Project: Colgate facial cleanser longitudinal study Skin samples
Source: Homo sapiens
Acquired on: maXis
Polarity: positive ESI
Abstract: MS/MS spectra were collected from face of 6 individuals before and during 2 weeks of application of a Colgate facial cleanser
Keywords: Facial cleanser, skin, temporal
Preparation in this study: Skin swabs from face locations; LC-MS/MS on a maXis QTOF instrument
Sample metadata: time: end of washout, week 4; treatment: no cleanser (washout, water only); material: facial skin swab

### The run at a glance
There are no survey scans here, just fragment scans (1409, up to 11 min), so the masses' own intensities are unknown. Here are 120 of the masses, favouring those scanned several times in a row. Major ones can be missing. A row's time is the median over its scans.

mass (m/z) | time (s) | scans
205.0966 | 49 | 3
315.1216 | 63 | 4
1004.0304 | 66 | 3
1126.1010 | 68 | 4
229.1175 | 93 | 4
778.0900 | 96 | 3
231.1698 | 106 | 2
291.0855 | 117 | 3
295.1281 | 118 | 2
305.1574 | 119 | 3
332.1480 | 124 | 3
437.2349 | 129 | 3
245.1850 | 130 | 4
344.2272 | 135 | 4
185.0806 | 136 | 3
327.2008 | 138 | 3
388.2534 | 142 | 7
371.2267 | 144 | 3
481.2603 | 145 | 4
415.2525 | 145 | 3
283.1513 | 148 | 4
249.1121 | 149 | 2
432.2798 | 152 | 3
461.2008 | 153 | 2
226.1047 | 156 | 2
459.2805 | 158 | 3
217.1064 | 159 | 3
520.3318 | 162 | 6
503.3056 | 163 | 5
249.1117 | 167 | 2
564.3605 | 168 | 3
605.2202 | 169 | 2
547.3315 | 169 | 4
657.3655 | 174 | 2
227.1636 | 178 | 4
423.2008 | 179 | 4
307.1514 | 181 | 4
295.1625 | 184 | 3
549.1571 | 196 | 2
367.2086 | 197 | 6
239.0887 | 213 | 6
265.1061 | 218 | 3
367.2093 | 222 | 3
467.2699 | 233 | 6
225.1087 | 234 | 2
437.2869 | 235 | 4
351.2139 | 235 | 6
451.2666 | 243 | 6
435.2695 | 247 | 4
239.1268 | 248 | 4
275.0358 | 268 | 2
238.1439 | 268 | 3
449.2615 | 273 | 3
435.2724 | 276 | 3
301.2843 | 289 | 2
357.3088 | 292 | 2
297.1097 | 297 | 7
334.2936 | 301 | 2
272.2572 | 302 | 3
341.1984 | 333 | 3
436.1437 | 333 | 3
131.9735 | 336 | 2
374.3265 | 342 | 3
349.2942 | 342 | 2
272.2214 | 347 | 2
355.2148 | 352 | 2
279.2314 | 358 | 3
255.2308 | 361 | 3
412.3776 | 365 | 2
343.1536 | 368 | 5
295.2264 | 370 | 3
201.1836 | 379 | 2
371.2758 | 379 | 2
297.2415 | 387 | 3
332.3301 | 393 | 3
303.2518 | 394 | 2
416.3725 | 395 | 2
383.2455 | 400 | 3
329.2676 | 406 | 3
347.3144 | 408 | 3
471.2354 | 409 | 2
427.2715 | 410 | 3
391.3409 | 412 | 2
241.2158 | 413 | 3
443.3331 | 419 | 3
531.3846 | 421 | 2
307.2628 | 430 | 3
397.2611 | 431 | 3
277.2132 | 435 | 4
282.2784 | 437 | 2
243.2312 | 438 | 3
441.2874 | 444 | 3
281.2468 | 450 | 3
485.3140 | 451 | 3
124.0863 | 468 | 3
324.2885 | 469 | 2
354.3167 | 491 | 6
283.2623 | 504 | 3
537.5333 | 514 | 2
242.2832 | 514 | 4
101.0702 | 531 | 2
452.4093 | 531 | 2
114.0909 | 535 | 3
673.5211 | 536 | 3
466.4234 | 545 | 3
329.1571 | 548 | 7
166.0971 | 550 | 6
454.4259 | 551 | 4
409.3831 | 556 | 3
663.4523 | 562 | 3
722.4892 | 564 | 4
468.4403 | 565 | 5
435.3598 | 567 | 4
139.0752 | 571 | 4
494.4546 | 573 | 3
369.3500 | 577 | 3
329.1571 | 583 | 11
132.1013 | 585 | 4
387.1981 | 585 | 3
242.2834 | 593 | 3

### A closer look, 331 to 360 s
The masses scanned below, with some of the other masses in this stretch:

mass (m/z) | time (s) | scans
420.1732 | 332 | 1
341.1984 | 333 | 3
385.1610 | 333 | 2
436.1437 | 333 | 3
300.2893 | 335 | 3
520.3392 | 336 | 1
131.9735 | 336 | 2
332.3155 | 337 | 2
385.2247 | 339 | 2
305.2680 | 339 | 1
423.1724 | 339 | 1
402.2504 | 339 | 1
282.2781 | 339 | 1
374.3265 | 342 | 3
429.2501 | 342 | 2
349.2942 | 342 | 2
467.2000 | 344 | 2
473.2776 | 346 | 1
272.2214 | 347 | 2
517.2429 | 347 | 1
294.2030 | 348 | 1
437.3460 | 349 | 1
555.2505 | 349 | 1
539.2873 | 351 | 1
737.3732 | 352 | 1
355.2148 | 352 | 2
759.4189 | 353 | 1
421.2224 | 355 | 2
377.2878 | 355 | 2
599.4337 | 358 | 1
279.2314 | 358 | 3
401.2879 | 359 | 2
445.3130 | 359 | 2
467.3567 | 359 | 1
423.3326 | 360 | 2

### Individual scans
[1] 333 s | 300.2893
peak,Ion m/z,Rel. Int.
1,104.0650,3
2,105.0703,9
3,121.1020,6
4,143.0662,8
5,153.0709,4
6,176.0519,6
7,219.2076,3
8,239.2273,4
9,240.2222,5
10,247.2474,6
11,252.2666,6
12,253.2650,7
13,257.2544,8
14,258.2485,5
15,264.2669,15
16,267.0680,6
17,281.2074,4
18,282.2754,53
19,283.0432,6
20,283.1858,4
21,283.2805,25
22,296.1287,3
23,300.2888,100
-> C18H38NO2+; most likely C18H37NO2 as [M+H]+. No structure assigned.

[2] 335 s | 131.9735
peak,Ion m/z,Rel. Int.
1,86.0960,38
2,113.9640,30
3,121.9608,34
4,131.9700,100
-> Probably not a sample metabolite as such: iron adduct ion, FeC2H6NO2+. A better scan would help confirm this. Confidence 0.93.

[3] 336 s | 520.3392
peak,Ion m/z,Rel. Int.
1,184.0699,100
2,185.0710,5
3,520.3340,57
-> The ion is C26H51NO7P+. A better scan would help confirm this.

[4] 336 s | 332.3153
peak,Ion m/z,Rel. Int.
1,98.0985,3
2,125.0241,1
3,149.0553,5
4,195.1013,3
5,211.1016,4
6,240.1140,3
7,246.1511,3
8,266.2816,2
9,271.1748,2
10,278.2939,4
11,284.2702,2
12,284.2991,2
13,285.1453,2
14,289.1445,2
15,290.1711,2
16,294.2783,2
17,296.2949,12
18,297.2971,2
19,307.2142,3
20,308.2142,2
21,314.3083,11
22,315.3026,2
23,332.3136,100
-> Best ion formula, uncertain: C19H42NO3+.

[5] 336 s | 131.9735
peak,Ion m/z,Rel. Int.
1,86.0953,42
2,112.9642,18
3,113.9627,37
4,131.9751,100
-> Probably not a sample metabolite as such: iron adduct ion, FeC2H6NO2+. A better scan would help confirm this. Confidence 0.93.

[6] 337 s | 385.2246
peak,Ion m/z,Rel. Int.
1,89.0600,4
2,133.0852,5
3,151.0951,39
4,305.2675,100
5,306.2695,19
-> Tentatively 2-[2-(2-undecoxyethoxy)ethoxy]ethyl hydrogen sulfate, CCCCCCCCCCCOCCOCCOCCOS(=O)(=O)O or a related isomer (C17H36O7S, [M+H]+). Confidence 0.62.
Annotated peaks:
  305.2675 C17H37O4+
  151.0951 C6H15O4+
  133.0852 C6H13O3+

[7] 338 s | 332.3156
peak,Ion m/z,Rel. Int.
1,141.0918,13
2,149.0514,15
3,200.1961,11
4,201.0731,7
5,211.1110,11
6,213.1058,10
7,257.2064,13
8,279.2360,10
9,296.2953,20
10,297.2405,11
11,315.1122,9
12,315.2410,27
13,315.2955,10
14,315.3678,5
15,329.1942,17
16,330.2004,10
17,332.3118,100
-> Precursor loses 2 H2O to 296.2953.

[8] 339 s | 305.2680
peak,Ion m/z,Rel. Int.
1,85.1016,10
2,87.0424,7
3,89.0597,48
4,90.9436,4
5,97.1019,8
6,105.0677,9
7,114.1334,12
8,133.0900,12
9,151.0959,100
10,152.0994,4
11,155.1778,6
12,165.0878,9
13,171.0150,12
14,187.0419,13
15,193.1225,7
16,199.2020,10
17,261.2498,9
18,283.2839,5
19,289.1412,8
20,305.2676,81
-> C17H37O4+; most likely C17H36O4 as [M+H]+. No structure assigned. Confidence 0.94. Likely class: Organooxygen compounds.
Annotated peaks:
  305.2676 C17H37O4+ (precursor)
  151.0959 C6H15O4+
  97.1019 C7H13+
  85.1016 C6H13+

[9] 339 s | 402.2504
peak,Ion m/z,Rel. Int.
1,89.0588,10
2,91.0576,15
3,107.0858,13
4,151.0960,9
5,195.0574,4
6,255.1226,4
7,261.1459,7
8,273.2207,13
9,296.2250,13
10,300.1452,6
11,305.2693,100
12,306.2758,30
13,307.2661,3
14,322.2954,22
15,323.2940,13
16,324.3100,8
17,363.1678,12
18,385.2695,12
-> Appears at about the same time as scan 6, and the two masses fit one molecule, C17H36O7S, as [M+H]+ there and [M+NH4]+ here. So this ion is probably C17H40NO7S+.
Annotated peaks:
  305.2693 C17H37O4+
  300.1452 C11H26NO6S+
  151.0960 C6H15O4+
  107.0858 C8H11+
  91.0576 C4H11S+
  89.0588 C4H9O2+
Ranked candidates for C17H36O7S [M+NH4]+:
  2-[2-(2-undecoxyethoxy)ethoxy]ethyl hydrogen sulfate, CCCCCCCCCCCOCCOCCOCCOS(=O)(=O)O (47%)
  not listed (53%)

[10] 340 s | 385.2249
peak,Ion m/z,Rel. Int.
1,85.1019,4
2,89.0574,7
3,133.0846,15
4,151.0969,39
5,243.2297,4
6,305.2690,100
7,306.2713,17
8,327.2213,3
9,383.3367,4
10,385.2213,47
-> Tentatively 2-[2-(2-undecoxyethoxy)ethoxy]ethyl hydrogen sulfate, CCCCCCCCCCCOCCOCCOCCOS(=O)(=O)O or a related isomer (C17H36O7S, [M+H]+). Confidence 0.60.
Annotated peaks:
  385.2213 C17H37O7S+ (precursor)
  305.2690 C17H37O4+
  151.0969 C6H15O4+
  133.0846 C6H13O3+

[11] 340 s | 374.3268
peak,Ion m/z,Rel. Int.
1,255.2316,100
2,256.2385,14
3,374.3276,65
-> [M]+ of C21H44NO4; probably bis(2-hydroxyethyl)-methyl-(2-tetradecanoyloxyethyl)azanium, CCCCCCCCCCCCCC(=O)OCC[N+](C)(CCO)CCO or a near isomer. Confidence 0.73.
Annotated peaks:
  374.3276 C21H44NO4+ (precursor)
  255.2316 C16H31O2+

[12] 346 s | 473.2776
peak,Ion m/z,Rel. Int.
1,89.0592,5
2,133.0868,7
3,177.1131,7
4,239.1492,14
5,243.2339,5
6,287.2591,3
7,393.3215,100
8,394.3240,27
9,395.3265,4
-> C21H45O9S+; most likely C21H44O9S as [M+H]+. No structure assigned. Confidence 0.91. Likely class: Organic sulfuric acids and derivatives.
Annotated peaks:
  393.3215 C21H45O6+
  239.1492 C10H23O6+
  177.1131 C8H17O4+
  133.0868 C6H13O3+
  89.0592 C4H9O2+
Ranked candidates for C21H44O9S [M+H]+:
  CCCCCCCCCCCOCCOCCOCCOCCOCCOS(=O)(=O)O (in silico) (20%)
  not listed (80%)

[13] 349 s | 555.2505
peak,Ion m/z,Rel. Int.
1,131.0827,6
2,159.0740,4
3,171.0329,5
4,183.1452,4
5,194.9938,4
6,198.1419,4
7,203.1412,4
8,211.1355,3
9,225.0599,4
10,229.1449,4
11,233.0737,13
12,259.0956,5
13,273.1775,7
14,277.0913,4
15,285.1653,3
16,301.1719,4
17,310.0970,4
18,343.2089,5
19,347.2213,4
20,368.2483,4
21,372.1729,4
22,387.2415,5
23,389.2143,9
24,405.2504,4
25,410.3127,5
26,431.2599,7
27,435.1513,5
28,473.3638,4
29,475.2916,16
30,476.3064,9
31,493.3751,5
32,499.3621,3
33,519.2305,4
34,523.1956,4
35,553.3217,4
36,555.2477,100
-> Precursor loses 2 H2O to 519.2305, SO3 to 475.2916.

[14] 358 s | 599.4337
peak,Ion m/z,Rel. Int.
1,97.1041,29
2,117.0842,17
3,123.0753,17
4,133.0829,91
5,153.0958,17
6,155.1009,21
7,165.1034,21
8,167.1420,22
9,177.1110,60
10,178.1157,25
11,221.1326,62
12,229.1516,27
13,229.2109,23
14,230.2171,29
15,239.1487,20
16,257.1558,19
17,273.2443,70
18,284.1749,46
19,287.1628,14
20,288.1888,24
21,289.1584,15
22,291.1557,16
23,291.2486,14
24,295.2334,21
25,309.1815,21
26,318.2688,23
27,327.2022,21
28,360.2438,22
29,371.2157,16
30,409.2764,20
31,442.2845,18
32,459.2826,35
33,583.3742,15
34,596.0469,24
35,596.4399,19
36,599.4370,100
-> C30H63O11+; most likely C30H62O11 as [M+H]+. No structure assigned. Much of the strong signal is not assigned to this ion.

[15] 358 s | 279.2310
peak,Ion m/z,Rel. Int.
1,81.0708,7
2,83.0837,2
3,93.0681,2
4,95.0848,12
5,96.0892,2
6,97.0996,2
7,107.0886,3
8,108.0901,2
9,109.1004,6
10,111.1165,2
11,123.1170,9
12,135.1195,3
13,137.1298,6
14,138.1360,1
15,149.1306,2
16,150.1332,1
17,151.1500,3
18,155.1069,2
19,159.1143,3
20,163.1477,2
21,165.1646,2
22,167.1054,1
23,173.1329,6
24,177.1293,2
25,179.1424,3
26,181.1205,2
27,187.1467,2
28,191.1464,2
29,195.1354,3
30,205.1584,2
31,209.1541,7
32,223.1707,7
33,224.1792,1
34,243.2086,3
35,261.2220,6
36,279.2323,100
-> The ion is C18H31O2+. Confidence 1.00. Likely class: Fatty Acyls.
Annotated peaks:
  279.2323 C18H31O2+ (precursor)
  261.2220 C18H29O+
  243.2086 C18H27+
  223.1707 C14H23O2+
  209.1541 C13H21O2+
  205.1584 C14H21O+
  181.1205 C11H17O2+
  179.1424 C12H19O+
  167.1054 C10H15O2+
  165.1646 C12H21+
  163.1477 C12H19+
  155.1069 C9H15O2+
  123.1170 C9H15+
  111.1165 C8H15+
  109.1004 C8H13+
  95.0848 C7H11+
  81.0708 C6H9+

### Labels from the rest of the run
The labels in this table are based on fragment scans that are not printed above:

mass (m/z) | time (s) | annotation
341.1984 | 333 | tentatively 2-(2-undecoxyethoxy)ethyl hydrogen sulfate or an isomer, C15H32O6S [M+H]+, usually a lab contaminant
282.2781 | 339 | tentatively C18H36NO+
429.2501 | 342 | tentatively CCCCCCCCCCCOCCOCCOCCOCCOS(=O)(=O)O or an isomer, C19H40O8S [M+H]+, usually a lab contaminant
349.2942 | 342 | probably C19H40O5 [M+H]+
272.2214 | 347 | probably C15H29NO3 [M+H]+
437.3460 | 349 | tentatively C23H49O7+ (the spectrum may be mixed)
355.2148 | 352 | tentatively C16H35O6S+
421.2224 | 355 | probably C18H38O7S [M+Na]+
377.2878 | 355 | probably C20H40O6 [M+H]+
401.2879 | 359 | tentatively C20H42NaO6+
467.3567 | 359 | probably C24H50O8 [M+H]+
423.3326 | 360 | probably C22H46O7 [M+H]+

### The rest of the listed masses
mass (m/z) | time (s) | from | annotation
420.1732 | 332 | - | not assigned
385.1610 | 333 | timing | probably [M+2Na-H]+ of the molecule that gives 341.1984 (tentatively 2-(2-undecoxyethoxy)ethyl hydrogen sulfate or an isomer), usually a lab contaminant
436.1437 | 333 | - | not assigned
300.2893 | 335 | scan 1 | probably C18H37NO2 [M+H]+
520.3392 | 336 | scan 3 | probably C26H51NO7P+
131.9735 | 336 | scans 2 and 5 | probably an iron adduct ion
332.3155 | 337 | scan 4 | tentatively C19H42NO3+
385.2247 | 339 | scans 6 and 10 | tentatively 2-[2-(2-undecoxyethoxy)ethoxy]ethyl hydrogen sulfate or an isomer, C17H36O7S [M+H]+, usually a lab contaminant
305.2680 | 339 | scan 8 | probably C17H36O4 [M+H]+
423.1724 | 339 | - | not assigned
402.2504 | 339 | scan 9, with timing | probably [M+NH4]+ of the molecule that gives 385.2247 (C17H36O7S), usually a lab contaminant
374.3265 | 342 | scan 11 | likely bis(2-hydroxyethyl)-methyl-(2-tetradecanoyloxyethyl)azanium or an isomer, C21H44NO4 [M]+, usually a lab contaminant
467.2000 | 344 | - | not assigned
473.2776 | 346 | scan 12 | probably C21H44O9S [M+H]+
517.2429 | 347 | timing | probably [M+2Na-H]+ of the molecule that gives 473.2776 (C21H44O9S)
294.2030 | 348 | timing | probably [M+Na]+ of the molecule that gives 272.2214 (C15H29NO3)
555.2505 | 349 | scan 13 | not assigned
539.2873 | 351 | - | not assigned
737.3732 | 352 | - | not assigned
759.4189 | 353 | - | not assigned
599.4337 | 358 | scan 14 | probably C30H62O11 [M+H]+ (the spectrum may be mixed)
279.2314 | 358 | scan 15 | C18H31O2+
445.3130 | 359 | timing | probably [M+Na]+ of the molecule that gives 423.3326 (C22H46O7)

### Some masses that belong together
- At 333 s, 2 masses probably come from one molecule, tentatively 2-(2-undecoxyethoxy)ethyl hydrogen sulfate or an isomer (C15H32O6S), usually a lab contaminant: 341.1984 [M+H]+ and 385.1610 [M+2Na-H]+.
- At 339 s, 2 masses probably come from one molecule, tentatively 2-[2-(2-undecoxyethoxy)ethoxy]ethyl hydrogen sulfate or an isomer (C17H36O7S), usually a lab contaminant: 385.2247 [M+H]+ and 402.2504 [M+NH4]+.
- At 346 s, 2 masses probably come from one molecule, C21H44O9S: 473.2776 [M+H]+ and 517.2429 [M+2Na-H]+.
- At 347 s, 2 masses probably come from one molecule, C15H29NO3: 272.2214 [M+H]+ and 294.2030 [M+Na]+.
- At 360 s, 2 masses probably come from one molecule, C22H46O7: 423.3326 [M+H]+ and 445.3130 [M+Na]+.